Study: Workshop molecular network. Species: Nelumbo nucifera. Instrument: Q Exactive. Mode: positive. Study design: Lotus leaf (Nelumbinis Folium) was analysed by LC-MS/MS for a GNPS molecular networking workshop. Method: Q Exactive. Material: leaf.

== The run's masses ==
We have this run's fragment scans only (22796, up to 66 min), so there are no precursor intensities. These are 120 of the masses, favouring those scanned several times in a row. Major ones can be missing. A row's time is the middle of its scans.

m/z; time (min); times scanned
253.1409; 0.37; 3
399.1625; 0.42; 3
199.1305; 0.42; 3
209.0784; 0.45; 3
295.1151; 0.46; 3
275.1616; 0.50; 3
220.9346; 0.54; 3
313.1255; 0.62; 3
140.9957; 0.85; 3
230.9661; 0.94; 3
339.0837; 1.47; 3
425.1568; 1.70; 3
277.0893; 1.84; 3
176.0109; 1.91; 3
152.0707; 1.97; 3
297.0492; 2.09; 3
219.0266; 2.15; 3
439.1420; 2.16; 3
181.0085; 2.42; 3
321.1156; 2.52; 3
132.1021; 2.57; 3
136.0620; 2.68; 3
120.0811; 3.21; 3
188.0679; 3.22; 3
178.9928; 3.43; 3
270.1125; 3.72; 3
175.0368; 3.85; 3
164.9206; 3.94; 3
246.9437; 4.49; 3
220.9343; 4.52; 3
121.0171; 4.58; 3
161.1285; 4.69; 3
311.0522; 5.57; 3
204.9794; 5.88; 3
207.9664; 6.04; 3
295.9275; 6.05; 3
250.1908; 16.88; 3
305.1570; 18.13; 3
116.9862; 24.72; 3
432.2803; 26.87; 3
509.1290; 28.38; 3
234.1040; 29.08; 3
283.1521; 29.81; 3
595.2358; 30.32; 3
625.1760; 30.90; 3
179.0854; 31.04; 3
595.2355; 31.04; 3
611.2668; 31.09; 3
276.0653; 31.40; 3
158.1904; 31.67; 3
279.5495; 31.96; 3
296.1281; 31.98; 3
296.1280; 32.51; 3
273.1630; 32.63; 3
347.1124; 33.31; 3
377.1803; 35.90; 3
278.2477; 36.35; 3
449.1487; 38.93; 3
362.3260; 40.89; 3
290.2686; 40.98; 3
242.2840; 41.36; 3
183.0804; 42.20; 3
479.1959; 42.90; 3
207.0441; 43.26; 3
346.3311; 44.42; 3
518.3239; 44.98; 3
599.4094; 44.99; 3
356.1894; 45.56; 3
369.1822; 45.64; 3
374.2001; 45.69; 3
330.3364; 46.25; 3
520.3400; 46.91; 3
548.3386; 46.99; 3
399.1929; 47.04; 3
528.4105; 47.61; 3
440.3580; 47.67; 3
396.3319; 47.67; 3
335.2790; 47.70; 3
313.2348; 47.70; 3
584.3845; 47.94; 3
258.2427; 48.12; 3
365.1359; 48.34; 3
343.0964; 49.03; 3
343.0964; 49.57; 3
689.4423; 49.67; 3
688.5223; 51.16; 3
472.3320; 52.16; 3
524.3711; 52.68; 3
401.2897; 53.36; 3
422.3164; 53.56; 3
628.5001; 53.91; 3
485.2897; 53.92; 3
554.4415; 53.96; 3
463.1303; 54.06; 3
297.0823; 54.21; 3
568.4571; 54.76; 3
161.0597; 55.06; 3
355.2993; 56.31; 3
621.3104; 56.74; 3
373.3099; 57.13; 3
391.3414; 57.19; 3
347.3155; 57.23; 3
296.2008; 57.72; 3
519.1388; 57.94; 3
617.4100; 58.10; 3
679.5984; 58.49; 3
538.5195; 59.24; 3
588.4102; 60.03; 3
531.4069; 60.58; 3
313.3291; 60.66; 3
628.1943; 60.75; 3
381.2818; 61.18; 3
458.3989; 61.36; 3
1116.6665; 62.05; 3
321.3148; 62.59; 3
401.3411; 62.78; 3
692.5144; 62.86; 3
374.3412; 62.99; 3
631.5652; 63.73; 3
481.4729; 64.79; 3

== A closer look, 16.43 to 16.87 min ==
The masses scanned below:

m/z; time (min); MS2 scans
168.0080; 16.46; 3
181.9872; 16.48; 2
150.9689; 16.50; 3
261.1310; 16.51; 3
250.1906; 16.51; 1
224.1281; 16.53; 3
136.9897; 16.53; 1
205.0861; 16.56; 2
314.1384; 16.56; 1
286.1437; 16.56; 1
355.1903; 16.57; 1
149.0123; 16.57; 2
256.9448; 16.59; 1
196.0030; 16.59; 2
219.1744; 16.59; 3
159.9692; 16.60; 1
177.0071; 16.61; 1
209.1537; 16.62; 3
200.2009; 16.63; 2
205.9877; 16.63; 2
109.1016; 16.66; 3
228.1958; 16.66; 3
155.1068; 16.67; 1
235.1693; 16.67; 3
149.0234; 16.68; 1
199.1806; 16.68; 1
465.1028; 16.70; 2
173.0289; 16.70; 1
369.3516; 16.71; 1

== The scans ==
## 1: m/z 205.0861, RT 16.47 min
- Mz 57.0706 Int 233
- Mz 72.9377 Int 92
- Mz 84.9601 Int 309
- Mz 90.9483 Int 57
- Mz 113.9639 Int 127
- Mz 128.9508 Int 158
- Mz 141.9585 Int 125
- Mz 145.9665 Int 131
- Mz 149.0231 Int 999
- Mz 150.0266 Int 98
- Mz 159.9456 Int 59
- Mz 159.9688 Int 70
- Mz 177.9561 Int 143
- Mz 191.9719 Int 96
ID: Ion formula probably C12H13O3+.
Candidates, with the chance of each:
  Monobutyl phthalate, CCCCOC(=O)c1ccccc1C(=O)O as [M+H-H2O]+ (0.15)
  5-tert-butyl-2-benzofuran-1,3-dione, CC(C)(C)c1ccc2c(c1)C(=O)OC2=O as [M+H]+ (0.05)
  none of these (0.80)
Peak assignments:
  m/z 57.0706 C4H9+
  m/z 149.0231 C8H5O3+

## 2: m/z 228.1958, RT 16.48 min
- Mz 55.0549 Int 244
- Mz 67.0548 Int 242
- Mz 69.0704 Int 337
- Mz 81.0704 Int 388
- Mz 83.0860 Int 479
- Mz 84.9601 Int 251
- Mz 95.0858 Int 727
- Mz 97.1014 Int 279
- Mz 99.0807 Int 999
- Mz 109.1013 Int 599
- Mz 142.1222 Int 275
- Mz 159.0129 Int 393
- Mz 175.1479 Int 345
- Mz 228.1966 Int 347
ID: Ion formula C13H26NO2+; adduct and structure open.
Peak assignments:
  m/z 55.0549 C4H7+
  m/z 67.0548 C5H7+
  m/z 69.0704 C5H9+
  m/z 81.0704 C6H9+
  m/z 83.0860 C6H11+
  m/z 95.0858 C7H11+
  m/z 97.1014 C7H13+
  m/z 99.0807 C6H11O+
  m/z 109.1013 C8H13+
  m/z 175.1479 C13H19+
  m/z 228.1966 C13H26NO2+ (precursor)

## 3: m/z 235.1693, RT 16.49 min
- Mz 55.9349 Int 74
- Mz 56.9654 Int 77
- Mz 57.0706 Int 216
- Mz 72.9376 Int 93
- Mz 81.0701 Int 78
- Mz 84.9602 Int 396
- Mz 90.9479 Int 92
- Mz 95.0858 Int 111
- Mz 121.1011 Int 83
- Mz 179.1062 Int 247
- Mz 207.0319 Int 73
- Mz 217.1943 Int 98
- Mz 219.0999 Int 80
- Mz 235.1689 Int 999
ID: Ion formula C15H23O2+; adduct and structure open.

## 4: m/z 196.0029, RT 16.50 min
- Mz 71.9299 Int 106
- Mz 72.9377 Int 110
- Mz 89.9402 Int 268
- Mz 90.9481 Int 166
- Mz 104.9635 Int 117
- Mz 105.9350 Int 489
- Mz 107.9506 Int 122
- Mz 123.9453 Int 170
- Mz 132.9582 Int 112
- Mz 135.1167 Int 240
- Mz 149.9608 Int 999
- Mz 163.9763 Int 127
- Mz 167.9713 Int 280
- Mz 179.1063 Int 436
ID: Reads as inorganic or metal-containing ion.

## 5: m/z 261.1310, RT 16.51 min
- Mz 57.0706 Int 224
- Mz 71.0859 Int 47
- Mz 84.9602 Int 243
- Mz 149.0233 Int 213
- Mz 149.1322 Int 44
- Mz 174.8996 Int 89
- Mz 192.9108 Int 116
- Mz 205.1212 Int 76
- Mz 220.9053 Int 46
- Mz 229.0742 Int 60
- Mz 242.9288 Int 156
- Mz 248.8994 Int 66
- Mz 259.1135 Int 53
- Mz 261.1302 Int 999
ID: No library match. Formula: undetermined. Small ions: 149.1322 C11H17+, 71.0859 C5H11+.

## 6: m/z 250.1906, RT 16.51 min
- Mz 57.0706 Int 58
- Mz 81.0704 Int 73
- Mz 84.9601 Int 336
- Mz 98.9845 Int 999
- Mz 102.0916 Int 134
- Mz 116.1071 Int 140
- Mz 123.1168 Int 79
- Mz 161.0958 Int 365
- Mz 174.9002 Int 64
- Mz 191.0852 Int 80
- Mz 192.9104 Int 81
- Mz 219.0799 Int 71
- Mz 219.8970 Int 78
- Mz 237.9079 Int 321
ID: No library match. Formula: undetermined. Small ions: 161.0958 C11H13O+, 123.1168 C9H15+, 116.1071 C6H14NO+, 102.0916 C5H12NO+, 81.0704 C6H9+.

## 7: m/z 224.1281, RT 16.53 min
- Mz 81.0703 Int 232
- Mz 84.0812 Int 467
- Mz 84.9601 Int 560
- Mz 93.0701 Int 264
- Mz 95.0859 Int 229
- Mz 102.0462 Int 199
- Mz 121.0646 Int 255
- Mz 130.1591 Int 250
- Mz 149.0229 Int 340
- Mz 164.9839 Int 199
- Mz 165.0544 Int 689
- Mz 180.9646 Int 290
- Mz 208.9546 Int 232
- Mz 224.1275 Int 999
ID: Ion formula probably C12H18NO3+.
Peak assignments:
  m/z 81.0703 C6H9+
  m/z 93.0701 C7H9+
  m/z 95.0859 C7H11+
  m/z 102.0462 C8H6+•
  m/z 121.0646 C8H9O+
  m/z 165.0544 C9H9O3+
  m/z 224.1275 C12H18NO3+ (precursor)

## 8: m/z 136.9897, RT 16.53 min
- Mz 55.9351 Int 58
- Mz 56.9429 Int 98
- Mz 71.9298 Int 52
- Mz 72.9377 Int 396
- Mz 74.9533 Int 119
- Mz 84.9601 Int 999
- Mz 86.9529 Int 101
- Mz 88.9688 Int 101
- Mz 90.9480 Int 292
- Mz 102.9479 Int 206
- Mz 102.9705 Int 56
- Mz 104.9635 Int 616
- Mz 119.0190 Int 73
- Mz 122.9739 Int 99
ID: Reads as inorganic or metal-containing ion.

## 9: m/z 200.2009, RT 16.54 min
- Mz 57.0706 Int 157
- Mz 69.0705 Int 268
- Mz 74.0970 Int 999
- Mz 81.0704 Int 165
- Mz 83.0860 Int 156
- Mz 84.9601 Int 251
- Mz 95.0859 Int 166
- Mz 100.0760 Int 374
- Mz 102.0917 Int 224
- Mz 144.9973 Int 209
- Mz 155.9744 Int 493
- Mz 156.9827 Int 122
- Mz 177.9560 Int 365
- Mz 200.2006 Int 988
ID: Ion formula C12H26NO+; adduct and structure open.
Peak assignments:
  m/z 57.0706 C4H9+
  m/z 69.0705 C5H9+
  m/z 81.0704 C6H9+
  m/z 83.0860 C6H11+
  m/z 95.0859 C7H11+
  m/z 200.2006 C12H26NO+ (precursor)

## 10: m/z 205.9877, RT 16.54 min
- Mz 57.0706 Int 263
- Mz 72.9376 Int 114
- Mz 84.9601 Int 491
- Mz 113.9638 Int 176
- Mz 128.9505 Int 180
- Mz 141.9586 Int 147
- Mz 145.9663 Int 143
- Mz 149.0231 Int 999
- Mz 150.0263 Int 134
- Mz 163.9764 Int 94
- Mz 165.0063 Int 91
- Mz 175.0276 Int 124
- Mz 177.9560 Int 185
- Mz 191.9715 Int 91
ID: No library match. Formula: undetermined. Mass differences fit C2H4 to 177.9560, C2H4O2 to 145.9663.

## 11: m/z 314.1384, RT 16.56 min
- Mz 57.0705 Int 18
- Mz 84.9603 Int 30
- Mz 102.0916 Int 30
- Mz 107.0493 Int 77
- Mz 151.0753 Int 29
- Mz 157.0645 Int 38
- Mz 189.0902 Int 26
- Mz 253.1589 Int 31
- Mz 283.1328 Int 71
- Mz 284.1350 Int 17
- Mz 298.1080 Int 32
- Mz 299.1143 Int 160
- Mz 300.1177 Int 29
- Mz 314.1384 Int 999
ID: Ion formula probably C18H20NO4+.

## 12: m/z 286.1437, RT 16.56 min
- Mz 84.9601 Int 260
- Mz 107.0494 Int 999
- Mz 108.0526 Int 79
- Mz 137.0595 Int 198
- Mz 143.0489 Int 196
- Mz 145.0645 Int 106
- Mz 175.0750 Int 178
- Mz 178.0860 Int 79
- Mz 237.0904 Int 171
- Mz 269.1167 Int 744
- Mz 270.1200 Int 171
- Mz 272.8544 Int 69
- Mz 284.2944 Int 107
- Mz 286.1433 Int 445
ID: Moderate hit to Coclaurine, COc1cc2c(cc1O)C(Cc1ccc(O)cc1)NCC2; C17H19NO3 as [M+H]+. The formula is firmer than the structure.
Peak assignments:
  m/z 107.0494 C7H7O+
  m/z 137.0595 C8H9O2+
  m/z 143.0489 C10H7O+
  m/z 145.0645 C10H9O+
  m/z 175.0750 C11H11O2+
  m/z 178.0860 C10H12NO2+
  m/z 237.0904 C16H13O2+
  m/z 269.1167 C17H17O3+
  m/z 286.1433 C17H20NO3+ (precursor)

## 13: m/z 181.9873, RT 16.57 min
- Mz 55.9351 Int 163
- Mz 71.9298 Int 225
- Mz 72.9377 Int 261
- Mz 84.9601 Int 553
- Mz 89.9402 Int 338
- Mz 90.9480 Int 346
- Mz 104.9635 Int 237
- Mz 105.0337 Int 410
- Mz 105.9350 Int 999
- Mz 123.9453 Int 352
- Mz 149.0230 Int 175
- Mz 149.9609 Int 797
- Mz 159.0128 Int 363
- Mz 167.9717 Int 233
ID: Reads as inorganic or metal-containing ion.

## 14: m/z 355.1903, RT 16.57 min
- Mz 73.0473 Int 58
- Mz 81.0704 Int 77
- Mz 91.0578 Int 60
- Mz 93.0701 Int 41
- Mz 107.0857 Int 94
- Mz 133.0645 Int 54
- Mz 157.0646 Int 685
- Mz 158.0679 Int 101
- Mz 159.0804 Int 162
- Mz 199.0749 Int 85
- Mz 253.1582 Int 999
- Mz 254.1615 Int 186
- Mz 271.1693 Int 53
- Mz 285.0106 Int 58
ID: Ion C22H27O4+, likely [M+H]+ of C22H26O4; structure open. Class: Steroids and steroid derivatives.
Candidates for C22H26O4 [M+H]+, with the chance of each:
  CC(=O)Oc1ccc2c(c1)CCC1C2=CCC2(C)C(OC(C)=O)CCC12 (0.37)
  none of these (0.63)
Peak assignments:
  m/z 81.0704 C6H9+
  m/z 93.0701 C7H9+
  m/z 107.0857 C8H11+
  m/z 133.0645 C9H9O+
  m/z 157.0646 C11H9O+
  m/z 159.0804 C11H11O+
  m/z 199.0749 C13H11O2+
  m/z 253.1582 C18H21O+
  m/z 271.1693 C18H23O2+

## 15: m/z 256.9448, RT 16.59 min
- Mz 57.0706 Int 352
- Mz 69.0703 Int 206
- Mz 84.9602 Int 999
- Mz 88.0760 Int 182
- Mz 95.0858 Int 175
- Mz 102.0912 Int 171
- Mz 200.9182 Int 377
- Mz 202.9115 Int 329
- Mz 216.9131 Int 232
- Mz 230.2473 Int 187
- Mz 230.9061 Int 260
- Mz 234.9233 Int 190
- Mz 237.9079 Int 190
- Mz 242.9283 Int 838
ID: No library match. Formula: undetermined.

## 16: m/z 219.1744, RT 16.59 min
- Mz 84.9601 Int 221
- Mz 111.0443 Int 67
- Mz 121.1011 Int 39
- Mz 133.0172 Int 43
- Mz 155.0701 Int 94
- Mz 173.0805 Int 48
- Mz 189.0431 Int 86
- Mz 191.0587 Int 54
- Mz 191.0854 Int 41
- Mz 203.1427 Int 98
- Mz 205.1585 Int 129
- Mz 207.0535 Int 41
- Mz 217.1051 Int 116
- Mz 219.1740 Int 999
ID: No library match. Formula: undetermined. Small ions: 121.1011 C9H13+.

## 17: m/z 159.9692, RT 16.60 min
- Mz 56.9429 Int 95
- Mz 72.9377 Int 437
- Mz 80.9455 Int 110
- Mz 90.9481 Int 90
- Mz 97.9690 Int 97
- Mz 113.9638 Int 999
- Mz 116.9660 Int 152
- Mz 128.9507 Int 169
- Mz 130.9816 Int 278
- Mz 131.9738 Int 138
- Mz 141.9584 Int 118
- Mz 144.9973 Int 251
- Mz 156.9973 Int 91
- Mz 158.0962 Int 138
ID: Reads as inorganic or metal-containing ion.

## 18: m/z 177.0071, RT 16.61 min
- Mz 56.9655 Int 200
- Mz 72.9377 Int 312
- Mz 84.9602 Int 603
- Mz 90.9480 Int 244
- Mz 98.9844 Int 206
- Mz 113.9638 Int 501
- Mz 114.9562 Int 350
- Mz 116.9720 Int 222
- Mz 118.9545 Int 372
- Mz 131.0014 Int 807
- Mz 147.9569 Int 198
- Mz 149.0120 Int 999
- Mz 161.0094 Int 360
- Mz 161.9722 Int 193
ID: Reads as inorganic or metal-containing ion.

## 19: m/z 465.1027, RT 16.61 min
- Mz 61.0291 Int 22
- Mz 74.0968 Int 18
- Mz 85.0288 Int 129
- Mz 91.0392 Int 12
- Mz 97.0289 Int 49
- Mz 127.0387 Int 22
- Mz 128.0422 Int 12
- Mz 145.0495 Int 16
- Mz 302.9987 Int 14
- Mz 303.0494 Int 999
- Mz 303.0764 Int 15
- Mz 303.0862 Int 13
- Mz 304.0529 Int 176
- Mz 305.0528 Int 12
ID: C21H20O12, seen as [M+H]+. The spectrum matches Hyperoside, O=c1c(OC2OC(CO)C(O)C(O)C2O)c(-c2ccc(O)c(O)c2)oc2cc(O)cc(O)c12 (MSI level 2). The isomer Isoquercitroside (O=c1c(OC2OC(C(O)CO)C(O)C2O)c(-c2ccc(O)c(O)c2)oc2cc(O)cc(O)c12) fits about as well.
Peak assignments:
  m/z 85.0288 C4H5O2+
  m/z 91.0392 C3H7O3+
  m/z 97.0289 C5H5O2+
  m/z 303.0494 C15H11O7+

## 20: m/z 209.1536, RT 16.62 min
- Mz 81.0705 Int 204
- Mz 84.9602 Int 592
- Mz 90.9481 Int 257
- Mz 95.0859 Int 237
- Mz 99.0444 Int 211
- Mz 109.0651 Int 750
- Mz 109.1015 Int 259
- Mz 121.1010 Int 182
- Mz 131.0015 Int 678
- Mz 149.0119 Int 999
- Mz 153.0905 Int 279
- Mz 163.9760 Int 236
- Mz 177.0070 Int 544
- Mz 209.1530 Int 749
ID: Ion C13H21O2+, likely [M+H]+ of C13H20O2; structure open.

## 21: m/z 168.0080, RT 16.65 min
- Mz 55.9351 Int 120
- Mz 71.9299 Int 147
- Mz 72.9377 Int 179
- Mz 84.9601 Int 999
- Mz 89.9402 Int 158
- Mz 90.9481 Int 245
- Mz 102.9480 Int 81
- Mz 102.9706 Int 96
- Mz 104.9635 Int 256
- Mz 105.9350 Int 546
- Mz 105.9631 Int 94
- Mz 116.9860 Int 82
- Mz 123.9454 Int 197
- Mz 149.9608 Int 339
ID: Reads as inorganic or metal-containing ion.

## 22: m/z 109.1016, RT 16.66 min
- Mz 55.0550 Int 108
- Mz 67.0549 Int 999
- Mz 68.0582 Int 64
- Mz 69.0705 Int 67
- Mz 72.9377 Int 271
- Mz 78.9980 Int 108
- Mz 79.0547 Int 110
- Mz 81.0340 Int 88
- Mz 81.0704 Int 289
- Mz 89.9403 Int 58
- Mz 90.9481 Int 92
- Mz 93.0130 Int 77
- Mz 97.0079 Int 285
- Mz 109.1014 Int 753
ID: Ion formula probably C8H13+.
Peak assignments:
  m/z 55.0550 C4H7+
  m/z 67.0549 C5H7+
  m/z 69.0705 C5H9+
  m/z 79.0547 C6H7+
  m/z 81.0704 C6H9+
  m/z 109.1014 C8H13+ (precursor)

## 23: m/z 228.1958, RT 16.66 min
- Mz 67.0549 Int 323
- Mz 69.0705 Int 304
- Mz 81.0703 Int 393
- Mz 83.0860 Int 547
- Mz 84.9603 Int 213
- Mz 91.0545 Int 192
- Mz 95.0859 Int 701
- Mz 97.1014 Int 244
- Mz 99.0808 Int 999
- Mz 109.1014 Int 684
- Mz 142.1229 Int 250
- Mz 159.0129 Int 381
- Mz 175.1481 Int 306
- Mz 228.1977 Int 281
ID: Ion formula C13H26NO2+; adduct and structure open.
Peak assignments:
  m/z 67.0549 C5H7+
  m/z 69.0705 C5H9+
  m/z 81.0703 C6H9+
  m/z 83.0860 C6H11+
  m/z 91.0545 C7H7+
  m/z 95.0859 C7H11+
  m/z 97.1014 C7H13+
  m/z 99.0808 C6H11O+
  m/z 109.1014 C8H13+
  m/z 175.1481 C13H19+
  m/z 228.1977 C13H26NO2+ (precursor)

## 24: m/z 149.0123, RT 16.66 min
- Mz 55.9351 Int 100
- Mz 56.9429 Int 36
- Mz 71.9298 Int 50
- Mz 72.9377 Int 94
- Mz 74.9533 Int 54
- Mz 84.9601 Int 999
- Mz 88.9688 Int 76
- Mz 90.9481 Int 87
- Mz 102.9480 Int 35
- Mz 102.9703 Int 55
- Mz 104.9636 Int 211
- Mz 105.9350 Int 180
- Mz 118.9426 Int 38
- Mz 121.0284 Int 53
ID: Reads as inorganic or metal-containing ion.

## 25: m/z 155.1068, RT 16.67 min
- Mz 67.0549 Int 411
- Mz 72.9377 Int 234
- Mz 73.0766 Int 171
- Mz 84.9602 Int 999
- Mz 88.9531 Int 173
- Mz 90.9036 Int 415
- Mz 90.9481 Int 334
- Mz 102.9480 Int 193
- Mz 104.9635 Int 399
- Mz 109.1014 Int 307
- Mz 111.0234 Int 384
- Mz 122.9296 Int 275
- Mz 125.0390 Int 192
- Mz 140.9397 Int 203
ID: Ion C9H15O2+, likely [M+H]+ of C9H14O2; structure open. Much of the strong signal is not assigned to this ion.

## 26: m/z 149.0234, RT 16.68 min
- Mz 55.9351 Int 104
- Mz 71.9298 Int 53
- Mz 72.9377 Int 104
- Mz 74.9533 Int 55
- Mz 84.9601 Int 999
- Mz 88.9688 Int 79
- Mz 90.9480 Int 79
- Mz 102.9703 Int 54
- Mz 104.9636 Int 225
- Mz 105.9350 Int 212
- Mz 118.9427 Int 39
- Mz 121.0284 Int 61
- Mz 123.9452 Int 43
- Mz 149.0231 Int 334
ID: Reads as inorganic or metal-containing ion.

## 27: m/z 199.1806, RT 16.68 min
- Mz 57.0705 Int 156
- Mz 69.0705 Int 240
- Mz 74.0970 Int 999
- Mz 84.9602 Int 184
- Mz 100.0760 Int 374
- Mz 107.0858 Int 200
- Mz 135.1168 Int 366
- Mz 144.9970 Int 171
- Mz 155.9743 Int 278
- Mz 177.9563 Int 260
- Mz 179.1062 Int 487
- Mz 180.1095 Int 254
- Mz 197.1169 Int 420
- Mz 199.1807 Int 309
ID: Ion formula probably C11H23N2O+. This spectrum alone may not be enough to confirm it.
Candidates for C11H22N2O [M+H]+, with the chance of each:
  3-cyclohexyl-1,1-diethylurea, CCN(CC)C(=O)NC1CCCCC1 (0.23)
  none of these (0.77)
Peak assignments:
  m/z 57.0705 C4H9+
  m/z 69.0705 C5H9+
  m/z 74.0970 C4H12N+
  m/z 100.0760 C5H10NO+
  m/z 107.0858 C8H11+
  m/z 135.1168 C10H15+
  m/z 199.1807 C11H23N2O+ (precursor)

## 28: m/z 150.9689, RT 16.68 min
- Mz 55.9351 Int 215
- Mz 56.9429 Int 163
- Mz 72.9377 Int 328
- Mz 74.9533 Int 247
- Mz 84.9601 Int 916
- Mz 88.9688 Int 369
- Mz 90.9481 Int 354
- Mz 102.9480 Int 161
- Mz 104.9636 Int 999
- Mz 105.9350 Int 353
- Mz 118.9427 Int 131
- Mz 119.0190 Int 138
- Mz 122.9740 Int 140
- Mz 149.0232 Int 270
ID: Reads as inorganic or metal-containing ion.

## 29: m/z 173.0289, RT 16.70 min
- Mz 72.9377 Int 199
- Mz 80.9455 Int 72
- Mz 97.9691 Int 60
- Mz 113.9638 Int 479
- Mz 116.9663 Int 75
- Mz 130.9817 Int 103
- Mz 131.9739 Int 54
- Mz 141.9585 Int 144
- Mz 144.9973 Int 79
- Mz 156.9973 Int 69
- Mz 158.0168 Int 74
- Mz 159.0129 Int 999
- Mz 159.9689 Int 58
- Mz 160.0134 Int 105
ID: Reads as inorganic or metal-containing ion.

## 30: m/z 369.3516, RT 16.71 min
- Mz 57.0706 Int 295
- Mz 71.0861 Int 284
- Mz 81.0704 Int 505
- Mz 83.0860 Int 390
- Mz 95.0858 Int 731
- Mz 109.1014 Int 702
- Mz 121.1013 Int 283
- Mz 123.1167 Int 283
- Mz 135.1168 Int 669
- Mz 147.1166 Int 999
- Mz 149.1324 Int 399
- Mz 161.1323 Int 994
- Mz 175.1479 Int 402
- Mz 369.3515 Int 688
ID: Ion formula C27H45+; adduct and structure open. Class: Steroids and steroid derivatives.
Peak assignments:
  m/z 57.0706 C4H9+
  m/z 71.0861 C5H11+
  m/z 81.0704 C6H9+
  m/z 83.0860 C6H11+
  m/z 95.0858 C7H11+
  m/z 109.1014 C8H13+
  m/z 121.1013 C9H13+
  m/z 123.1167 C9H15+
  m/z 135.1168 C10H15+
  m/z 147.1166 C11H15+
  m/z 149.1324 C11H17+
  m/z 161.1323 C12H17+
  m/z 175.1479 C13H19+
  m/z 369.3515 C27H45+ (precursor)

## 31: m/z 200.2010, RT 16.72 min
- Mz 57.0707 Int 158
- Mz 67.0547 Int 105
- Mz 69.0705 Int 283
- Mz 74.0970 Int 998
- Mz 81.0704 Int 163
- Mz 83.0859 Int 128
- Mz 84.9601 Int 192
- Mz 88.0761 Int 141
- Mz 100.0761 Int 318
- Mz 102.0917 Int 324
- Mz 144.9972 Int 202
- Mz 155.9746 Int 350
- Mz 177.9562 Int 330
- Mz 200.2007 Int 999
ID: Ion formula C12H26NO+; adduct and structure open.
Peak assignments:
  m/z 57.0707 C4H9+
  m/z 67.0547 C5H7+
  m/z 69.0705 C5H9+
  m/z 81.0704 C6H9+
  m/z 83.0859 C6H11+
  m/z 200.2007 C12H26NO+ (precursor)

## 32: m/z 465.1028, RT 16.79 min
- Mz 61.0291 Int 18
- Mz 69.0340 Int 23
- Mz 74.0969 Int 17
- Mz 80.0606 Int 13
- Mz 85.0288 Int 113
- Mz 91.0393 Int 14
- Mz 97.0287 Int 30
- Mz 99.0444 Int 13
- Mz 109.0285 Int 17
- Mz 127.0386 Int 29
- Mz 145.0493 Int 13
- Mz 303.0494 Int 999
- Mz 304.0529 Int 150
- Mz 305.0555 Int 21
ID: C21H20O12, seen as [M+H]+. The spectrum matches Hyperoside, O=c1c(OC2OC(CO)C(O)C(O)C2O)c(-c2ccc(O)c(O)c2)oc2cc(O)cc(O)c12 (MSI level 2). Alternative with the same formula: Isoquercitroside (O=c1c(OC2OC(C(O)CO)C(O)C2O)c(-c2ccc(O)c(O)c2)oc2cc(O)cc(O)c12).
Peak assignments:
  m/z 85.0288 C4H5O2+
  m/z 91.0393 C3H7O3+
  m/z 97.0287 C5H5O2+
  m/z 303.0494 C15H11O7+

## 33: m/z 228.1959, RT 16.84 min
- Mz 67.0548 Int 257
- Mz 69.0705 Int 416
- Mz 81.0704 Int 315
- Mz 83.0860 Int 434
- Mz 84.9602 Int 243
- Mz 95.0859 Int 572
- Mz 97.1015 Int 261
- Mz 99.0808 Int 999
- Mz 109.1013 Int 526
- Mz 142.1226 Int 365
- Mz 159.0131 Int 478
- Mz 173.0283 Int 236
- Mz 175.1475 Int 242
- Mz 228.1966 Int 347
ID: Ion formula C13H26NO2+; adduct and structure open.
Peak assignments:
  m/z 67.0548 C5H7+
  m/z 69.0705 C5H9+
  m/z 81.0704 C6H9+
  m/z 83.0860 C6H11+
  m/z 95.0859 C7H11+
  m/z 97.1015 C7H13+
  m/z 99.0808 C6H11O+
  m/z 109.1013 C8H13+
  m/z 175.1475 C13H19+
  m/z 228.1966 C13H26NO2+ (precursor)

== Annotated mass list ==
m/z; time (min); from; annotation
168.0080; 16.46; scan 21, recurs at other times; probably an inorganic or metal-containing ion (perhaps background, or a peak's tail)
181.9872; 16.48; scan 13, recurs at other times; probably an inorganic or metal-containing ion (perhaps background, or a peak's tail)
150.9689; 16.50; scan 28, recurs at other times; probably an inorganic or metal-containing ion (perhaps background, or a peak's tail)
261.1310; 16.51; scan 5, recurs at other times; not assigned (perhaps background, or a peak's tail)
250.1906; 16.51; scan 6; not assigned
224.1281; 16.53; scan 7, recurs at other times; tentatively C12H18NO3+ (perhaps background, or a peak's tail)
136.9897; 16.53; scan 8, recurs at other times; probably an inorganic or metal-containing ion (perhaps background, or a peak's tail)
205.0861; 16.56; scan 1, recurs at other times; tentatively C12H13O3+ (perhaps background, or a peak's tail)
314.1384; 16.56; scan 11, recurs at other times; tentatively C18H20NO4+ (perhaps background, or a peak's tail)
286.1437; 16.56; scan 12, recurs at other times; tentatively Coclaurine or an isomer, C17H19NO3 [M+H]+ (perhaps background, or a peak's tail)
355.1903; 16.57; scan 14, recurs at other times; probably C22H26O4 [M+H]+ (perhaps background, or a peak's tail)
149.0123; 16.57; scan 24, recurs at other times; probably an inorganic or metal-containing ion (perhaps background, or a peak's tail)
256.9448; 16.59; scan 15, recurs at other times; not assigned (perhaps background, or a peak's tail)
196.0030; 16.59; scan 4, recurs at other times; probably an inorganic or metal-containing ion (perhaps background, or a peak's tail)
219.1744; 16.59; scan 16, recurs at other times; not assigned (perhaps background, or a peak's tail)
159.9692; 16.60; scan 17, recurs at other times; probably an inorganic or metal-containing ion (perhaps background, or a peak's tail)
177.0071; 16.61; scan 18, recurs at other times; probably an inorganic or metal-containing ion (perhaps background, or a peak's tail)
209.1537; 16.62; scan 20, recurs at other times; probably C13H20O2 [M+H]+ (perhaps background, or a peak's tail)
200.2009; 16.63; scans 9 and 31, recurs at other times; C12H26NO+ (perhaps background, or a peak's tail)
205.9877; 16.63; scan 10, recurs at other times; not assigned (perhaps background, or a peak's tail)
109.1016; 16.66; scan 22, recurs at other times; tentatively C8H13+ (perhaps background, or a peak's tail)
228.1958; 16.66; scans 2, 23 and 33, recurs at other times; C13H26NO2+ (perhaps background, or a peak's tail)
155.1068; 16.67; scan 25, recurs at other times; probably C9H14O2 [M+H]+ (the spectrum may be mixed) (perhaps background, or a peak's tail)
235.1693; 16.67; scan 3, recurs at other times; probably C15H23O2+ (perhaps background, or a peak's tail)
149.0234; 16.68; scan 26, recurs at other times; probably an inorganic or metal-containing ion (perhaps background, or a peak's tail)
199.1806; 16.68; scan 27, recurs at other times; tentatively C11H23N2O+ (perhaps background, or a peak's tail)
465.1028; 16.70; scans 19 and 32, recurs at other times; putatively Hyperoside or an isomer, C21H20O12 [M+H]+ (perhaps background, or a peak's tail)
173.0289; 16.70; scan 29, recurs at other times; probably an inorganic or metal-containing ion (perhaps background, or a peak's tail)
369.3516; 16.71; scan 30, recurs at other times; C27H45+ (perhaps background, or a peak's tail)